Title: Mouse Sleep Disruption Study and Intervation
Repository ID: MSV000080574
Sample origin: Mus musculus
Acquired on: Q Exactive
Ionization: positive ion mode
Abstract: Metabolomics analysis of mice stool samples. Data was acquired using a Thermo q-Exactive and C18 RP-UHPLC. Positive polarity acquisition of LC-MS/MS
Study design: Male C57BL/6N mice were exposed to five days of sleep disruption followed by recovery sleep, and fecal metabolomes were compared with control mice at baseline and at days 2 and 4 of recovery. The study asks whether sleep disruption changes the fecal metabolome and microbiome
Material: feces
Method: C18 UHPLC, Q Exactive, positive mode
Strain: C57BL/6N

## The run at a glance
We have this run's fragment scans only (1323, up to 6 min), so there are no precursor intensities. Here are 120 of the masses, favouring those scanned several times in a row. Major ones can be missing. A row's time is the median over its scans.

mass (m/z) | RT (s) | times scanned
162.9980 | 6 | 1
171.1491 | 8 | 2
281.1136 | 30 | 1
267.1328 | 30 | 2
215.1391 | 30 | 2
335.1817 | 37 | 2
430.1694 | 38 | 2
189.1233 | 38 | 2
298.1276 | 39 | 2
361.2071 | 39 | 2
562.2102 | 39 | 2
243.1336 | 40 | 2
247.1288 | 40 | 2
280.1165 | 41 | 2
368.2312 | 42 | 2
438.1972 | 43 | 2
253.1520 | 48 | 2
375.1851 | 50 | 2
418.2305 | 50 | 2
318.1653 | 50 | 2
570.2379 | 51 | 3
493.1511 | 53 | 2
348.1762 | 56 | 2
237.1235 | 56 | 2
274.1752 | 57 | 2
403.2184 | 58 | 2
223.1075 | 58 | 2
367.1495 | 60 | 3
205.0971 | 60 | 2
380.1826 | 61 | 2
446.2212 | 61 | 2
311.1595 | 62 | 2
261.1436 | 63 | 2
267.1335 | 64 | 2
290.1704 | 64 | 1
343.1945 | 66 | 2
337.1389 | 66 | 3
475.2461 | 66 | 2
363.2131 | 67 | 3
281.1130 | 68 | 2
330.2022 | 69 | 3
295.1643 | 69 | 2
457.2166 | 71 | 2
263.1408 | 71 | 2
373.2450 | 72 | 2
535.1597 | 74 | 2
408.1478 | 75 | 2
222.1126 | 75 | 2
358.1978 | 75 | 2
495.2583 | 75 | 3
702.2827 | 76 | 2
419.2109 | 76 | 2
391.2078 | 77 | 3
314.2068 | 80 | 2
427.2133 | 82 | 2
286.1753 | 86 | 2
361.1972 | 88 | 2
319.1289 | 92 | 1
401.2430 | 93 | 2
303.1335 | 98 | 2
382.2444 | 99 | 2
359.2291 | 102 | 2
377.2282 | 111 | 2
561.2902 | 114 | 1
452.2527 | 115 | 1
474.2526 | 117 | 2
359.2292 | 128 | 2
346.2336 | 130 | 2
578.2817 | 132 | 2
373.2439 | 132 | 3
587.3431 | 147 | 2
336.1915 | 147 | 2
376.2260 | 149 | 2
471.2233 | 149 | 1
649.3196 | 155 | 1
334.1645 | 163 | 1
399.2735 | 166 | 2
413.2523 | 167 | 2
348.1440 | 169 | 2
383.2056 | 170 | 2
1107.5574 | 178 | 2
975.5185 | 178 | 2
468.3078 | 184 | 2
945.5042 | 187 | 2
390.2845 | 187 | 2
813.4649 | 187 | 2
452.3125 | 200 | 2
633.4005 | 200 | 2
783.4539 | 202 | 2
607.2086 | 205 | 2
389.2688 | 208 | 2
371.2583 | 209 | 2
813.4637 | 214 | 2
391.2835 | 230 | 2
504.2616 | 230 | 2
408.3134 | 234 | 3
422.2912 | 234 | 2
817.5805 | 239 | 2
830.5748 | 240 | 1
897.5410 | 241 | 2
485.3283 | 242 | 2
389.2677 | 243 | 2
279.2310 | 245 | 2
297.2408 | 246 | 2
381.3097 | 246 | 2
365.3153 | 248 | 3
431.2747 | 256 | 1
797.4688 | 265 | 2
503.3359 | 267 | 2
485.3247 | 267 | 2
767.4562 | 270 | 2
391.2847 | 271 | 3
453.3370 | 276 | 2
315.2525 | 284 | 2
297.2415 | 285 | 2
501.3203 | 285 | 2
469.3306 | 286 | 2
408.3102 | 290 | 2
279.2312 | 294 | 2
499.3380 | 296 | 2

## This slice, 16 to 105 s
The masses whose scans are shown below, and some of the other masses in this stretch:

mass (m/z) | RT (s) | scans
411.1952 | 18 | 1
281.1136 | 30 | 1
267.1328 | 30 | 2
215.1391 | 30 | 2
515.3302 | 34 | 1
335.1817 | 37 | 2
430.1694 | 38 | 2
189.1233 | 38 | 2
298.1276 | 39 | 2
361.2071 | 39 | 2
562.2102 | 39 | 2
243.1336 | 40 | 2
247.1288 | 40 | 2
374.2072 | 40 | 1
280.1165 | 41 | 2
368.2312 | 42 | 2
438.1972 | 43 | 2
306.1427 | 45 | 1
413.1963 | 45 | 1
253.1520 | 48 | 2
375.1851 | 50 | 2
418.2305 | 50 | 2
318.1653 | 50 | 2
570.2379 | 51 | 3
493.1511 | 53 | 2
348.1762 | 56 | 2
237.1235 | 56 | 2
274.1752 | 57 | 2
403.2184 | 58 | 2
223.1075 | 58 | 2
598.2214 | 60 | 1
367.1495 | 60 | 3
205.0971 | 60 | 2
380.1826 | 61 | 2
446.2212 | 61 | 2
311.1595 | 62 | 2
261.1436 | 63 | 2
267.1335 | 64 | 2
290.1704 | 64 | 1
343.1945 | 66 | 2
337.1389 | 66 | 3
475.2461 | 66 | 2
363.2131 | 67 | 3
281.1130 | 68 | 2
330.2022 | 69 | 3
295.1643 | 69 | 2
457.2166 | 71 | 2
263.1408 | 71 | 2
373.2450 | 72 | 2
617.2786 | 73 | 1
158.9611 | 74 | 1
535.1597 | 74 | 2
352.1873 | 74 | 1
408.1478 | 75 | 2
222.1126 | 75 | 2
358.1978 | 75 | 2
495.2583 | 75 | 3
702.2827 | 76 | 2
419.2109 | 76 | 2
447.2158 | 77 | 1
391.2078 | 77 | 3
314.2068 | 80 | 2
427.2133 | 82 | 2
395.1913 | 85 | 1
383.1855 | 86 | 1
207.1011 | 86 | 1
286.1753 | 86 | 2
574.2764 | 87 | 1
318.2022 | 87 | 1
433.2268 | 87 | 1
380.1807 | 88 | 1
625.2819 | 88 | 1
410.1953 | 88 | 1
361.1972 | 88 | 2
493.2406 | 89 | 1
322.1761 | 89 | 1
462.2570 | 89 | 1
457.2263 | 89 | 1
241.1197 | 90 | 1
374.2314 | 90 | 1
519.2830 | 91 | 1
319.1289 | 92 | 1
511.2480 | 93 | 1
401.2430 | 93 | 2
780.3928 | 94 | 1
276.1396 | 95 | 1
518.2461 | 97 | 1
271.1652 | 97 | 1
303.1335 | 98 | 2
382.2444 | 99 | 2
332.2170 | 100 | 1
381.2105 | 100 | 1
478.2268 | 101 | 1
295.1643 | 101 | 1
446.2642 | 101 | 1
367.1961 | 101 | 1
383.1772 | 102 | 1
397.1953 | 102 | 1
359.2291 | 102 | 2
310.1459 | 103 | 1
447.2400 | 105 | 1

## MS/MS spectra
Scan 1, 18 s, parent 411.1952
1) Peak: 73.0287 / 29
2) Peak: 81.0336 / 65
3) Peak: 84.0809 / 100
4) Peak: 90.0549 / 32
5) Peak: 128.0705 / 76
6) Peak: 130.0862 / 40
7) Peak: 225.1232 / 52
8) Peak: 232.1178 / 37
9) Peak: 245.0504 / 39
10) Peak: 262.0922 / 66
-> Best ion formula, uncertain: C16H31N2O10+.
Peak assignments:
73.0287 C3H5O2+
81.0336 C5H5O+
84.0809 C5H10N+
90.0549 C3H8NO2+
128.0705 C6H10NO2+
130.0862 C6H12NO2+
225.1232 C11H17N2O3+
232.1178 C10H18NO5+
245.0504 C6H13O10+
262.0922 C10H16NO7+

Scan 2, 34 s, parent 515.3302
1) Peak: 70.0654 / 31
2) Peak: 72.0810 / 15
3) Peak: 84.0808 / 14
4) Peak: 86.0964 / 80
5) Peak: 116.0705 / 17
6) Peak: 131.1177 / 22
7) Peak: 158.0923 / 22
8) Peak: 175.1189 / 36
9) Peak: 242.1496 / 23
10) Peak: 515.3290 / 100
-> Best ion formula, uncertain: C22H43N8O6+.
Peak assignments:
70.0654 C4H8N+
72.0810 C4H10N+
84.0808 C5H10N+
86.0964 C5H12N+
116.0705 C5H10NO2+
131.1177 C6H15N2O+
158.0923 C6H12N3O2+
175.1189 C6H15N4O2+
242.1496 C11H20N3O3+
515.3290 C22H43N8O6+ (precursor)

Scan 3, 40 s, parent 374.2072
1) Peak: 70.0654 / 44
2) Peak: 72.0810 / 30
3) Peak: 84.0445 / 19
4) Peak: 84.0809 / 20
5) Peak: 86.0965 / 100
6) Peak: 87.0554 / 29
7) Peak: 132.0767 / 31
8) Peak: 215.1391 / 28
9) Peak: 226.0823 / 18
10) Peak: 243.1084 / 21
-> Fragments with one fitting formula: 87.0554 C3H7N2O+, 86.0965 C5H12N+, 84.0809 C5H10N+, 84.0445 C4H6NO+, 72.0810 C4H10N+, 70.0654 C4H8N+. Formula candidates: C20H28N3O4+ 0.41.

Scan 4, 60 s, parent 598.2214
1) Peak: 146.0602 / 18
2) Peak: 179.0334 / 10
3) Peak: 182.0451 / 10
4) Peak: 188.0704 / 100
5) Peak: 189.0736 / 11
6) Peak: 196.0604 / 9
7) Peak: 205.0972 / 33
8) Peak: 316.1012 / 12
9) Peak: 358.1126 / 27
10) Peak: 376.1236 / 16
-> Best ion formula, uncertain: C28H33FN7O5S+.

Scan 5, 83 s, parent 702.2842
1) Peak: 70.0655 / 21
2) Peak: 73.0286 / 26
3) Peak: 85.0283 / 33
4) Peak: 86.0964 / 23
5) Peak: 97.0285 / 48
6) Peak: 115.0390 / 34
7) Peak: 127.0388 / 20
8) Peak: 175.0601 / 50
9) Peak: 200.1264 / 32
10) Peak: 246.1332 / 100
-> Fragments with one fitting formula: 115.0390 C5H7O3+, 86.0964 C5H12N+, 85.0283 C4H5O2+, 73.0286 C3H5O2+, 70.0655 C4H8N+.

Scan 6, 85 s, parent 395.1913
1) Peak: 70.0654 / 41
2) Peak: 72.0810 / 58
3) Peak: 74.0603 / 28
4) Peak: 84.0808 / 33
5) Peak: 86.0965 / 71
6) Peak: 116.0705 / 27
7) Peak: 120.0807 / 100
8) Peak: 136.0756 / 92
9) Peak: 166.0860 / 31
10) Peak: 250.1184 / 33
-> [M+H]+ of C18H26N4O6; a weak lead is Asn-Tyr-Val, CC(C)C(NC(=O)C(Cc1ccc(O)cc1)NC(=O)C(N)CC(N)=O)C(=O)O or something close to it.
Peak assignments:
70.0654 C4H8N+
72.0810 C4H10N+
74.0603 C3H8NO+
84.0808 C5H10N+
86.0965 C5H12N+
116.0705 C5H10NO2+
136.0756 C8H10NO+
166.0860 C9H12NO2+
250.1184 C12H16N3O3+

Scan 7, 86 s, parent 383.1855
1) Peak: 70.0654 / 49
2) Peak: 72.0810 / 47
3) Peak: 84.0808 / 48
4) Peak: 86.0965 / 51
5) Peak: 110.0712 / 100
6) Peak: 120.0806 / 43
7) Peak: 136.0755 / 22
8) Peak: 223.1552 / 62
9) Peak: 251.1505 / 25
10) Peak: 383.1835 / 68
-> Fragments with one fitting formula: 86.0965 C5H12N+, 84.0808 C5H10N+, 72.0810 C4H10N+, 70.0654 C4H8N+.

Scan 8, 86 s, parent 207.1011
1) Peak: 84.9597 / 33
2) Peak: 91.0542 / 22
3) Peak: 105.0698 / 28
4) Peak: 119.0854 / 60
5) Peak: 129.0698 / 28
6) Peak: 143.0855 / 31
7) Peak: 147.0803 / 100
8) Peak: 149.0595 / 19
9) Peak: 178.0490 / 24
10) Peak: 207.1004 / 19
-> Precursor loses C2H4O2 to 147.0803, CH2O2 + H2O to 143.0855. Fragments with one fitting formula: 143.0855 C11H11+, 129.0698 C10H9+, 119.0854 C9H11+, 105.0698 C8H9+, 91.0542 C7H7+.

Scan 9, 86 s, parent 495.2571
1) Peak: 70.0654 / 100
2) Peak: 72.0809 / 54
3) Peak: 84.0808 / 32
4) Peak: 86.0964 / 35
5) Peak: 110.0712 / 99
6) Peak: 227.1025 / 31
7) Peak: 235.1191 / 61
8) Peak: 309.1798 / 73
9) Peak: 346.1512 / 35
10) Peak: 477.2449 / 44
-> Ion C22H35N6O7+, likely [M+H]+ of C22H34N6O7; structure open.
Ranked candidates for C22H34N6O7 [M+H]+:
CCC(C)C(NC(=O)C(CCC(=O)O)NC(=O)C1CCCN1C(=O)C(N)Cc1cnc[nH]1)C(=O)O (in silico), p=0.07
CC(C)CC(NC(=O)C(CCC(=O)O)NC(=O)C1CCCN1C(=O)C(N)Cc1cnc[nH]1)C(=O)O (in silico), p=0.06
not listed, p=0.87
Peak assignments:
70.0654 C4H8N+
72.0809 C4H10N+
84.0808 C5H10N+
86.0964 C5H12N+
110.0712 C5H8N3+
235.1191 C11H15N4O2+
309.1798 C16H25N2O4+
346.1512 C16H20N5O4+
477.2449 C22H33N6O6+ (loss of H2O)

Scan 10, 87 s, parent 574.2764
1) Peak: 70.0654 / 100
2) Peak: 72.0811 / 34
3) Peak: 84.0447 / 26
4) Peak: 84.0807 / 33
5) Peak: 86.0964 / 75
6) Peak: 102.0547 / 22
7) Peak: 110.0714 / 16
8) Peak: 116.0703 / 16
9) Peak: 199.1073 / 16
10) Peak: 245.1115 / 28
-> Fragments with one fitting formula: 116.0703 C5H10NO2+, 102.0547 C4H8NO2+, 86.0964 C5H12N+, 84.0807 C5H10N+, 84.0447 C4H6NO+, 72.0811 C4H10N+, 70.0654 C4H8N+.

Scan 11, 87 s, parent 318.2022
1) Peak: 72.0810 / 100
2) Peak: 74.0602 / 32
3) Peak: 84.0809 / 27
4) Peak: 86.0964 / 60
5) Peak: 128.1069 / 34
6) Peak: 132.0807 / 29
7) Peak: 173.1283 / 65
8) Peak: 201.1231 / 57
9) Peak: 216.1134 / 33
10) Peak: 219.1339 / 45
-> [M+H]+ of C14H27N3O5; a weak lead is Val-Thr-Val, CC(C)C(N)C(=O)NC(C(=O)NC(C(=O)O)C(C)C)C(C)O or something close to it.
Ranked candidates for C14H27N3O5 [M+H]+:
Val-Thr-Val, CC(C)C(N)C(=O)NC(C(=O)NC(C(=O)O)C(C)C)C(C)O, p=0.40
not listed, p=0.60
Peak assignments:
72.0810 C4H10N+
74.0602 C3H8NO+
84.0809 C5H10N+
86.0964 C5H12N+
128.1069 C7H14NO+
132.0807 C9H10N+
173.1283 C8H17N2O2+
201.1231 C9H17N2O3+
216.1134 C12H14N3O+
219.1339 C9H19N2O4+ (loss of C5H9NO)

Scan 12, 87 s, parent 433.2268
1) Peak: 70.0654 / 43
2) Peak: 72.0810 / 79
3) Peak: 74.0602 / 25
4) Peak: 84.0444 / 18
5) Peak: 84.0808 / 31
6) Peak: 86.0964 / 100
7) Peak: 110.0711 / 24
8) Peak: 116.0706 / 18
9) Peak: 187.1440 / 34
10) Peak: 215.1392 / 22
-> Ion C18H33N4O8+, likely [M+H]+ of C18H32N4O8; structure open.
Peak assignments:
70.0654 C4H8N+
72.0810 C4H10N+
74.0602 C3H8NO+
84.0444 C4H6NO+
84.0808 C5H10N+
86.0964 C5H12N+
110.0711 C5H8N3+
116.0706 C5H10NO2+
187.1440 C9H19N2O2+
215.1392 C10H19N2O3+

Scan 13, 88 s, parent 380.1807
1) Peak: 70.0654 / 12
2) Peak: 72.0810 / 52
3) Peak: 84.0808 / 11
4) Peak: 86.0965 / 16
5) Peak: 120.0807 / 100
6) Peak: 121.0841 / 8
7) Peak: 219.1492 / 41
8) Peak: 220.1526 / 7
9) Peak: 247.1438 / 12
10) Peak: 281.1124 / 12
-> [M+H]+ of C18H25N3O6; a weak lead is Val-Phe-Asp, CC(C)C(N)C(=O)NC(Cc1ccccc1)C(=O)NC(CC(=O)O)C(=O)O or something close to it. Class: Polypeptides.
Peak assignments:
70.0654 C4H8N+
72.0810 C4H10N+
84.0808 C5H10N+
86.0965 C5H12N+
219.1492 C13H19N2O+
247.1438 C14H19N2O2+
281.1124 C13H17N2O5+ (loss of C5H9NO)

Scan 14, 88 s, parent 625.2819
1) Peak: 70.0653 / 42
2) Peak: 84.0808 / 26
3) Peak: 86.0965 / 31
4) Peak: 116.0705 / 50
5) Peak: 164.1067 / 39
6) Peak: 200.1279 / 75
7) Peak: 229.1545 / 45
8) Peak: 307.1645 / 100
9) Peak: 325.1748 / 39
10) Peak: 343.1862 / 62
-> Fragments with one fitting formula: 116.0705 C5H10NO2+, 86.0965 C5H12N+, 84.0808 C5H10N+, 70.0653 C4H8N+.

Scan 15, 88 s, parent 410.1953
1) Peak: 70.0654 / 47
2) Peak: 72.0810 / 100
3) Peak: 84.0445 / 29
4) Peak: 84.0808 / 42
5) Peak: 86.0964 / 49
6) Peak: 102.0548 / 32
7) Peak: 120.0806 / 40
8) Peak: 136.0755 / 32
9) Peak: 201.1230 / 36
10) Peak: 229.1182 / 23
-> Fragments with one fitting formula: 102.0548 C4H8NO2+, 86.0964 C5H12N+, 84.0808 C5H10N+, 84.0445 C4H6NO+, 72.0810 C4H10N+, 70.0654 C4H8N+.

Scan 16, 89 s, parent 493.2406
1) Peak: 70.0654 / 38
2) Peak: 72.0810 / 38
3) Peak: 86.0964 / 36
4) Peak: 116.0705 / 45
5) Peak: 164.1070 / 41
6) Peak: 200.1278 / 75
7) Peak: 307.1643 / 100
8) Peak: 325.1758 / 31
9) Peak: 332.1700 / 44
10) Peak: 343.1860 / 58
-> Fragments with one fitting formula: 116.0705 C5H10NO2+, 86.0964 C5H12N+, 72.0810 C4H10N+, 70.0654 C4H8N+.

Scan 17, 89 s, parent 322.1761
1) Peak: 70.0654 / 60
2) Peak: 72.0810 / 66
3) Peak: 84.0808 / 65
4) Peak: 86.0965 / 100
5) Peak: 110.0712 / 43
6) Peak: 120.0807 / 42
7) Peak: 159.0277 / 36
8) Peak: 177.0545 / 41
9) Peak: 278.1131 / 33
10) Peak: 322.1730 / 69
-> Fragments with one fitting formula: 86.0965 C5H12N+, 84.0808 C5H10N+, 72.0810 C4H10N+, 70.0654 C4H8N+. Formula candidates: C16H24N3O4+ 0.24.

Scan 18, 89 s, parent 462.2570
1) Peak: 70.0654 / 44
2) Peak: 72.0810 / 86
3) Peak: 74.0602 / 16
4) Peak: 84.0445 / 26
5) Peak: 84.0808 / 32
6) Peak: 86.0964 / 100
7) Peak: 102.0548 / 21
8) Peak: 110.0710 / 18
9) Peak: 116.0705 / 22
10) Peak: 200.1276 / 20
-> Best ion formula, uncertain: C19H36N5O8+. Another ion of the same compound would help confirm this.
Peak assignments:
70.0654 C4H8N+
72.0810 C4H10N+
74.0602 C3H8NO+
84.0445 C4H6NO+
84.0808 C5H10N+
86.0964 C5H12N+
102.0548 C4H8NO2+
110.0710 C5H8N3+
116.0705 C5H10NO2+
200.1276 C10H18NO3+

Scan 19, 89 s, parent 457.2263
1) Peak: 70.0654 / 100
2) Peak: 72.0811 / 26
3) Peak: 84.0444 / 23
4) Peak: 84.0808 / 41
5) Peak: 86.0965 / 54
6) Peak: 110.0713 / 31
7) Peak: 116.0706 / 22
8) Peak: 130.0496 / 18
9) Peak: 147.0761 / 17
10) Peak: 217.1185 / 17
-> Best ion formula, uncertain: C20H33N4O8+. Another ion of the same compound would help confirm this.
Peak assignments:
70.0654 C4H8N+
72.0811 C4H10N+
84.0444 C4H6NO+
84.0808 C5H10N+
86.0965 C5H12N+
110.0713 C5H8N3+
116.0706 C5H10NO2+
130.0496 C5H8NO3+
147.0761 C5H11N2O3+
217.1185 C9H17N2O4+

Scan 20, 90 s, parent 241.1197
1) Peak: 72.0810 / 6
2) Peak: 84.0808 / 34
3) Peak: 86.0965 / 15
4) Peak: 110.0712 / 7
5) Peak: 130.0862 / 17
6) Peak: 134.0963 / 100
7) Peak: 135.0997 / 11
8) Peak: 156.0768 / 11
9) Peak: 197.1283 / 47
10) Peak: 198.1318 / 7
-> Fragments with one fitting formula: 134.0963 C9H12N+, 86.0965 C5H12N+, 84.0808 C5H10N+, 72.0810 C4H10N+.

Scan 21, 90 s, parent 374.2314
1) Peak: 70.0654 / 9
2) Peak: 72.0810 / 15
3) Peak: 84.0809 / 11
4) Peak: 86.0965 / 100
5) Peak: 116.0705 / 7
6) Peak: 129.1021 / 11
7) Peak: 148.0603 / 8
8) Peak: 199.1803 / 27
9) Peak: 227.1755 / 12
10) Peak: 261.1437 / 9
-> Fragments with one fitting formula: 116.0705 C5H10NO2+, 86.0965 C5H12N+, 84.0809 C5H10N+, 72.0810 C4H10N+, 70.0654 C4H8N+.

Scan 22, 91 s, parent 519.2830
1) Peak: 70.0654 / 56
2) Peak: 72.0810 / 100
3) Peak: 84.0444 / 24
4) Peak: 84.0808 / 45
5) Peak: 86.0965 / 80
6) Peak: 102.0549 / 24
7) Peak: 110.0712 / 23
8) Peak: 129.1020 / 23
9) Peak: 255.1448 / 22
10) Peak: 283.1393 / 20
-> Fragments with one fitting formula: 102.0549 C4H8NO2+, 86.0965 C5H12N+, 84.0808 C5H10N+, 84.0444 C4H6NO+, 72.0810 C4H10N+, 70.0654 C4H8N+.

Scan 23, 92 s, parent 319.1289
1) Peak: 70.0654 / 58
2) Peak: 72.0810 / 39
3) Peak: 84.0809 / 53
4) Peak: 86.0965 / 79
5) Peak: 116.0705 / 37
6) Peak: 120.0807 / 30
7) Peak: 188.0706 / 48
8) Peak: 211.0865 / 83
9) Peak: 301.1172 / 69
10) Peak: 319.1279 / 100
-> Ion C16H19N2O5+, likely [M+H]+ of C16H18N2O5; structure open. A better scan would help confirm this.
Ranked candidates for C16H18N2O5 [M+H]+:
1-(9H-pyrido[3,4-b]indol-1-yl)pentane-1,2,3,4,5-pentol, OCC(O)C(O)C(O)C(O)c1nccc2c1[nH]c1ccccc12 (in silico), p=0.08
OCc1cc2c([nH]c3ccccc32)c(C(O)C(O)C(O)CO)n1, p=0.04
1-(1H-perimidin-2-yl)pentane-1,2,3,4,5-pentol, OCC(O)C(O)C(O)C(O)C1=Nc2cccc3cccc(c23)N1, p=0.03
not listed, p=0.85
Peak assignments:
70.0654 C4H8N+
72.0810 C4H10N+
84.0809 C5H10N+
86.0965 C5H12N+
116.0705 C5H10NO2+
188.0706 C11H10NO2+
211.0865 C13H11N2O+
301.1172 C16H17N2O4+ (loss of H2O)
319.1279 C16H19N2O5+ (precursor)

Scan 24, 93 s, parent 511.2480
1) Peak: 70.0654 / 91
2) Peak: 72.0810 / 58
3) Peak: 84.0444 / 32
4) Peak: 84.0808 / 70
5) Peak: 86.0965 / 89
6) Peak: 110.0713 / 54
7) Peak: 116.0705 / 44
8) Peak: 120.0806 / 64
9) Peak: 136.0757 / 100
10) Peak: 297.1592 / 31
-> Fragments with one fitting formula: 116.0705 C5H10NO2+, 86.0965 C5H12N+, 84.0808 C5H10N+, 84.0444 C4H6NO+, 72.0810 C4H10N+, 70.0654 C4H8N+.

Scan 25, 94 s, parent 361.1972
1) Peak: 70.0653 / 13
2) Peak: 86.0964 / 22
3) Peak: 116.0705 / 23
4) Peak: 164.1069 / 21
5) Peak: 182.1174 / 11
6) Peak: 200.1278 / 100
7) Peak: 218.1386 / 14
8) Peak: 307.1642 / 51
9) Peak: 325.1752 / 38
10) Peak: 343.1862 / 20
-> Ion C16H29N2O7+, likely [M+H]+ of C16H28N2O7; structure open.
Peak assignments:
70.0653 C4H8N+
86.0964 C5H12N+
116.0705 C5H10NO2+
164.1069 C10H14NO+
182.1174 C10H16NO2+
200.1278 C10H18NO3+
218.1386 C10H20NO4+
307.1642 C16H23N2O4+ (loss of 3 H2O)
325.1752 C16H25N2O5+ (loss of 2 H2O)
343.1862 C16H27N2O6+ (loss of H2O)

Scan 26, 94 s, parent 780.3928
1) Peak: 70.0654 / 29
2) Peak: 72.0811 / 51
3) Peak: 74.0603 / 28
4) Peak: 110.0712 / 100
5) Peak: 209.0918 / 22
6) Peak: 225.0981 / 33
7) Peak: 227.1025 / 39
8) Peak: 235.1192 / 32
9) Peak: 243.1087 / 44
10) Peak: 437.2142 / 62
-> Best ion formula, uncertain: C34H54N9O12+.
Ranked candidates for C34H53N9O12 [M+H]+:
CC(=O)NC(C(=O)NC(C(=O)NC(C(=O)N1CCCC1C(=O)N1CCCC1C(=O)NC(Cc1cnc[nH]1)C(=O)NC(CO)C(=O)O)C(C)C)C(C)O)C(C)O (in silico), p=0.16
not listed, p=0.84
Peak assignments:
70.0654 C4H8N+
72.0811 C4H10N+
74.0603 C3H8NO+
110.0712 C5H8N3+
209.0918 C10H13N2O3+
235.1192 C11H15N4O2+

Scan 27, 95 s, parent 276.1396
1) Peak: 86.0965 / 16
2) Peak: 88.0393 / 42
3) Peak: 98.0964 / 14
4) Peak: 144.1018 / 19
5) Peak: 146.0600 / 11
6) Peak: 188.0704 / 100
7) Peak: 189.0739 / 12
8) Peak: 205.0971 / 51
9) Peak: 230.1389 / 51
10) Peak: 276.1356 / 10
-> Fragments with one fitting formula: 98.0964 C6H12N+, 88.0393 C3H6NO2+, 86.0965 C5H12N+.

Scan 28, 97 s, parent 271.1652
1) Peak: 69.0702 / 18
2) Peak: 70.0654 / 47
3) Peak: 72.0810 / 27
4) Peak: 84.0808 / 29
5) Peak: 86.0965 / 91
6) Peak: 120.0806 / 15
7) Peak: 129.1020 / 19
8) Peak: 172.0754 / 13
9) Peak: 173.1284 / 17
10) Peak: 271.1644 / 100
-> Fragments with one fitting formula: 86.0965 C5H12N+, 84.0808 C5H10N+, 72.0810 C4H10N+, 70.0654 C4H8N+, 69.0702 C5H9+. Formula candidates: C13H23N2O4+ 0.34.

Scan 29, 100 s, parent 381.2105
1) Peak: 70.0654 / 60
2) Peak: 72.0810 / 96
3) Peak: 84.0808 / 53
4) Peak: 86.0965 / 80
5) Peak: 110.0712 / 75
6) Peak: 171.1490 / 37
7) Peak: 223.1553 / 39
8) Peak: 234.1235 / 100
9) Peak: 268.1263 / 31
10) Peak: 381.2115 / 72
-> [M+Na]+ of C16H30N4O5; a weak lead is Gln-Val-Leu, CC(C)CC(NC(=O)C(NC(=O)C(N)CCC(N)=O)C(C)C)C(=O)O or something close to it. Another ion of the same compound would help confirm this.
Peak assignments:
70.0654 C4H8N+
72.0810 C4H10N+
84.0808 C5H10N+
86.0965 C5H12N+
110.0712 C5H8N3+
171.1490 C9H19N2O+
223.1553 C11H19N4O+
268.1263 C10H19N3NaO4+
381.2115 C16H30N4NaO5+ (precursor)

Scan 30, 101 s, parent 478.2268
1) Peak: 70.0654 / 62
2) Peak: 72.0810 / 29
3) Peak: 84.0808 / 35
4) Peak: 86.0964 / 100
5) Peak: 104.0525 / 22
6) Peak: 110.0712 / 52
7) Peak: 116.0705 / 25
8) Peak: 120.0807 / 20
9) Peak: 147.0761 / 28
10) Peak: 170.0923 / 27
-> Fragments with one fitting formula: 147.0761 C5H11N2O3+, 116.0705 C5H10NO2+, 86.0964 C5H12N+, 84.0808 C5H10N+, 72.0810 C4H10N+, 70.0654 C4H8N+.

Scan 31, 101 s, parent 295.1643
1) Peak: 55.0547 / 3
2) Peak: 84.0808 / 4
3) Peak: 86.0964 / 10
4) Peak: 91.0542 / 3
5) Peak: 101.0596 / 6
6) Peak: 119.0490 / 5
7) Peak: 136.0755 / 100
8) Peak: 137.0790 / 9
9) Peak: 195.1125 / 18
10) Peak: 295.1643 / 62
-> Ion C15H23N2O4+, likely [M+H]+ of C15H22N2O4; structure open.
Ranked candidates for C15H22N2O4 [M+H]+:
H-Tyr-Ile-OH, CCC(C)C(NC(=O)C(N)Cc1ccc(O)cc1)C(=O)O, p=0.15
H-Tyr-Leu-OH, CC(C)CC(NC(=O)C(N)Cc1ccc(O)cc1)C(=O)O, p=0.09
not listed, p=0.76
Peak assignments:
86.0964 C5H12N+
101.0596 C5H9O2+
119.0490 C8H7O+
136.0755 C8H10NO+
195.1125 C10H15N2O2+
295.1643 C15H23N2O4+ (precursor)

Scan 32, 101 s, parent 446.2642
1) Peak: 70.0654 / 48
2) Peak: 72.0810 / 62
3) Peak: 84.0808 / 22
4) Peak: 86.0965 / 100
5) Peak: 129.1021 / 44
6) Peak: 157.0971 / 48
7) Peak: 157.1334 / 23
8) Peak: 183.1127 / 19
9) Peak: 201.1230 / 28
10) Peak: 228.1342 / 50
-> Fragments with one fitting formula: 86.0965 C5H12N+, 84.0808 C5H10N+, 72.0810 C4H10N+, 70.0654 C4H8N+. Formula candidates: C24H36N3O5+ 0.17.

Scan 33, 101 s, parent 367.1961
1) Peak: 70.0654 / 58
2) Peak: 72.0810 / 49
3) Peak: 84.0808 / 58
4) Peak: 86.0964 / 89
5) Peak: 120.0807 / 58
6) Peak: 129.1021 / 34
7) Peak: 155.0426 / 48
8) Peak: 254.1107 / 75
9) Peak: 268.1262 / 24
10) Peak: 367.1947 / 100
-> Ion C15H28N4NaO5+, likely [M+Na]+ of C15H28N4O5; structure open.
Peak assignments:
70.0654 C4H8N+
72.0810 C4H10N+
84.0808 C5H10N+
86.0964 C5H12N+
129.1021 C6H13N2O+
155.0426 C4H8N2NaO3+
254.1107 C9H17N3NaO4+
268.1262 C10H19N3NaO4+ (loss of C5H9NO)
367.1947 C15H28N4NaO5+ (precursor)

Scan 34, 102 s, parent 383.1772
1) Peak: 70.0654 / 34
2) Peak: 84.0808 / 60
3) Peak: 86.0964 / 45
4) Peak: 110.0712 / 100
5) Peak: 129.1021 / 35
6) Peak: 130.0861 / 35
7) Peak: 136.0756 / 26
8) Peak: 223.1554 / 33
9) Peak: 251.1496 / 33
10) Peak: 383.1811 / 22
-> Best ion formula, uncertain: C16H28N2NaO7+. Another ion of the same compound would help confirm this.
Peak assignments:
70.0654 C4H8N+
84.0808 C5H10N+
86.0964 C5H12N+
129.1021 C6H13N2O+
130.0861 C6H12NO2+
136.0756 C8H10NO+
251.1496 C11H23O6+
383.1811 C16H28N2NaO7+ (precursor)

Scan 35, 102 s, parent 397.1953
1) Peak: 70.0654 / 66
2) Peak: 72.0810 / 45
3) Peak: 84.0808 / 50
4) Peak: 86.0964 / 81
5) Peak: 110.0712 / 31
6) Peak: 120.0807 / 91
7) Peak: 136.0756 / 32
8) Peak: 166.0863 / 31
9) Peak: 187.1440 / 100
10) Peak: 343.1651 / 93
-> Ion C19H29N2O7+, likely [M+H]+ of C19H28N2O7; structure open. A better scan would help confirm this.
Peak assignments:
70.0654 C4H8N+
72.0810 C4H10N+
84.0808 C5H10N+
86.0964 C5H12N+
136.0756 C8H10NO+
166.0863 C9H12NO2+
187.1440 C9H19N2O2+
343.1651 C19H23N2O4+ (loss of 3 H2O)

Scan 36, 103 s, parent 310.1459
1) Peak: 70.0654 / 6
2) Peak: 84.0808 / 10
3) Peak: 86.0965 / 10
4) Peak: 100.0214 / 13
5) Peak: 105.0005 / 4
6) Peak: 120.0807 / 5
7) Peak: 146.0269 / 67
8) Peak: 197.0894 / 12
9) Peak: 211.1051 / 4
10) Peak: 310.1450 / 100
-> Formula candidates: C16H24NO3S+ 0.51. Top candidate: [M+H]+ of C16H23NO3S. Under C16H24NO3S+: fragment formulas: 146.0269 C5H8NO2S+, 105.0005 C3H5O2S+, 100.0214 C4H6NS+, 86.0965 C5H12N+, 84.0808 C5H10N+, 70.0654 C4H8N+.

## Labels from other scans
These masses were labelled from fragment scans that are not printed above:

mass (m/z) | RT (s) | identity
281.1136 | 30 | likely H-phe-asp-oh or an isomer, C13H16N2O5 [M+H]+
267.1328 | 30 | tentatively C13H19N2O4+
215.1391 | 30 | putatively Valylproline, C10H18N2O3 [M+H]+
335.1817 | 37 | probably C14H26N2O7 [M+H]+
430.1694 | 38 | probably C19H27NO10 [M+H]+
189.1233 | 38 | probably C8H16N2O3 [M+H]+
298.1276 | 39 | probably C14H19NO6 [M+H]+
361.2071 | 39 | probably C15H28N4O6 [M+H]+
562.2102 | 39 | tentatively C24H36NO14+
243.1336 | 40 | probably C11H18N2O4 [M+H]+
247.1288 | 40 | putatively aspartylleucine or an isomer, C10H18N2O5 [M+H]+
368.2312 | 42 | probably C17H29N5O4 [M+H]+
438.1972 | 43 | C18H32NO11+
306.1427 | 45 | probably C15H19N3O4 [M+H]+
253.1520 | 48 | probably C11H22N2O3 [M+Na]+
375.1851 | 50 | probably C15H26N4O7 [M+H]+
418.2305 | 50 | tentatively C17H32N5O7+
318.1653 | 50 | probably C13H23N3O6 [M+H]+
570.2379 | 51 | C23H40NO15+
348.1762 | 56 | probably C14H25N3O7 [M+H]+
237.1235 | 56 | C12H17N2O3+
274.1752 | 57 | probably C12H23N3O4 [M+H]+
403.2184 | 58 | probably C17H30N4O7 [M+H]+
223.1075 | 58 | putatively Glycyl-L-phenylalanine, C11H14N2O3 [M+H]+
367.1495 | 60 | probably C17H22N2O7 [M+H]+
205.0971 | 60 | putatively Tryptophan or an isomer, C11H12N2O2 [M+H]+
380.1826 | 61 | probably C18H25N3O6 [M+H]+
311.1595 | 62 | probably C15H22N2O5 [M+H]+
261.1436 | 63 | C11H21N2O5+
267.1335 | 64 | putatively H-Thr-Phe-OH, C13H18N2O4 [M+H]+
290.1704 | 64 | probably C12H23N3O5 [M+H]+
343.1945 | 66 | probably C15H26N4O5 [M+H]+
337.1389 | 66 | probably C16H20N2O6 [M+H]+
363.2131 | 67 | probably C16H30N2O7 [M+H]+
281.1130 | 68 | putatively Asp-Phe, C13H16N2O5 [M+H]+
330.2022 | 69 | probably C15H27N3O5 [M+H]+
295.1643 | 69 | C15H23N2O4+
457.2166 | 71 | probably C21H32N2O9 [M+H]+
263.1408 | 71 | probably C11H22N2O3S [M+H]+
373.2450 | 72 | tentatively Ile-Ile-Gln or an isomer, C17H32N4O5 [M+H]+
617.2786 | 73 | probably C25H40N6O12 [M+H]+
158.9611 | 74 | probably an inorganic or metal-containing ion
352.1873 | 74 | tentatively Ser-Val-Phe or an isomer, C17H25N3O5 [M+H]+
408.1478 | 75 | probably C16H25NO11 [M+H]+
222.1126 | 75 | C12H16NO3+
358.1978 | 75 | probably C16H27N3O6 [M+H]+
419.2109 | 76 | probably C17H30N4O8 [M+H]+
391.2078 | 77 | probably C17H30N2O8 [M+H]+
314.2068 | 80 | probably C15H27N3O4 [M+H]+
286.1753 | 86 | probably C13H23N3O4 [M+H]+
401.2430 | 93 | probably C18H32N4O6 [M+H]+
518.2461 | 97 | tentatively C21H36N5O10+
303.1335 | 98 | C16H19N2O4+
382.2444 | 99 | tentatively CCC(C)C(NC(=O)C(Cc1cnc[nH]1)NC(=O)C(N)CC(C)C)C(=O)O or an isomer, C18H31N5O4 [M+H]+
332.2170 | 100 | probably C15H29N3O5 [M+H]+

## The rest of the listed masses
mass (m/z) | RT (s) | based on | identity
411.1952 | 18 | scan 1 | tentatively C16H31N2O10+
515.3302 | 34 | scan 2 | tentatively C22H43N8O6+
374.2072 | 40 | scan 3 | unknown
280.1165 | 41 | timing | probably [M+H-H2O]+ of the molecule that gives 298.1276 (C14H19NO6)
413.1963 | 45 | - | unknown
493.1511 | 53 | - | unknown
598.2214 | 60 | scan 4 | tentatively C28H33FN7O5S+
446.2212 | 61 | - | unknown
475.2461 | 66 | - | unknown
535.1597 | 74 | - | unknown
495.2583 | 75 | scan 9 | probably C22H34N6O7 [M+H]+
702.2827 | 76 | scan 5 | unknown
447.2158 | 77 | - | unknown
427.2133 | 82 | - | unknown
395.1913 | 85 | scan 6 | tentatively Asn-Tyr-Val or an isomer, C18H26N4O6 [M+H]+
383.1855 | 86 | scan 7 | unknown
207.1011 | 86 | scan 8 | unknown
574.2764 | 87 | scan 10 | unknown
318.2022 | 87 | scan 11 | tentatively Val-Thr-Val or an isomer, C14H27N3O5 [M+H]+
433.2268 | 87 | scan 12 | probably C18H32N4O8 [M+H]+
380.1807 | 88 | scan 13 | tentatively Val-Phe-Asp or an isomer, C18H25N3O6 [M+H]+
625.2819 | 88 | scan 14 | unknown
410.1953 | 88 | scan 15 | unknown
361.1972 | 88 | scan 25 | probably C16H28N2O7 [M+H]+
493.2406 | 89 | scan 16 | unknown
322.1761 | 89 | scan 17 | unknown
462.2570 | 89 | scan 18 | tentatively C19H36N5O8+
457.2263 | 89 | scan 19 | tentatively C20H33N4O8+
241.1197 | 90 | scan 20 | unknown
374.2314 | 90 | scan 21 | unknown
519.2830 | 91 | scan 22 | unknown
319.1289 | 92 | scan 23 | probably C16H18N2O5 [M+H]+
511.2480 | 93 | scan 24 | unknown
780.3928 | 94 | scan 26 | tentatively C34H54N9O12+
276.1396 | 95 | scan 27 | unknown
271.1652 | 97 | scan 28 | unknown
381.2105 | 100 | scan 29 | tentatively Gln-Val-Leu or an isomer, C16H30N4O5 [M+Na]+
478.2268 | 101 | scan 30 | unknown
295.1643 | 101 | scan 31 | probably C15H22N2O4 [M+H]+
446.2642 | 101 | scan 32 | unknown
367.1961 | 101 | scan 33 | probably C15H28N4O5 [M+Na]+
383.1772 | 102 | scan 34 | tentatively C16H28N2NaO7+
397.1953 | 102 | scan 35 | probably C19H28N2O7 [M+H]+
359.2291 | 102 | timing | probably [M+H]+ of the molecule that gives 381.2105 (tentatively Gln-Val-Leu or an isomer)
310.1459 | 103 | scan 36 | unknown
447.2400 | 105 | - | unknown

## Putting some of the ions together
- At 39 s, 2 masses probably come from one molecule, C14H19NO6: 298.1276 [M+H]+ and 280.1165 [M+H-H2O]+.
- At 100 s, 2 masses probably come from one molecule, tentatively Gln-Val-Leu or an isomer (C16H30N4O5): 381.2105 [M+Na]+ and 359.2291 [M+H]+.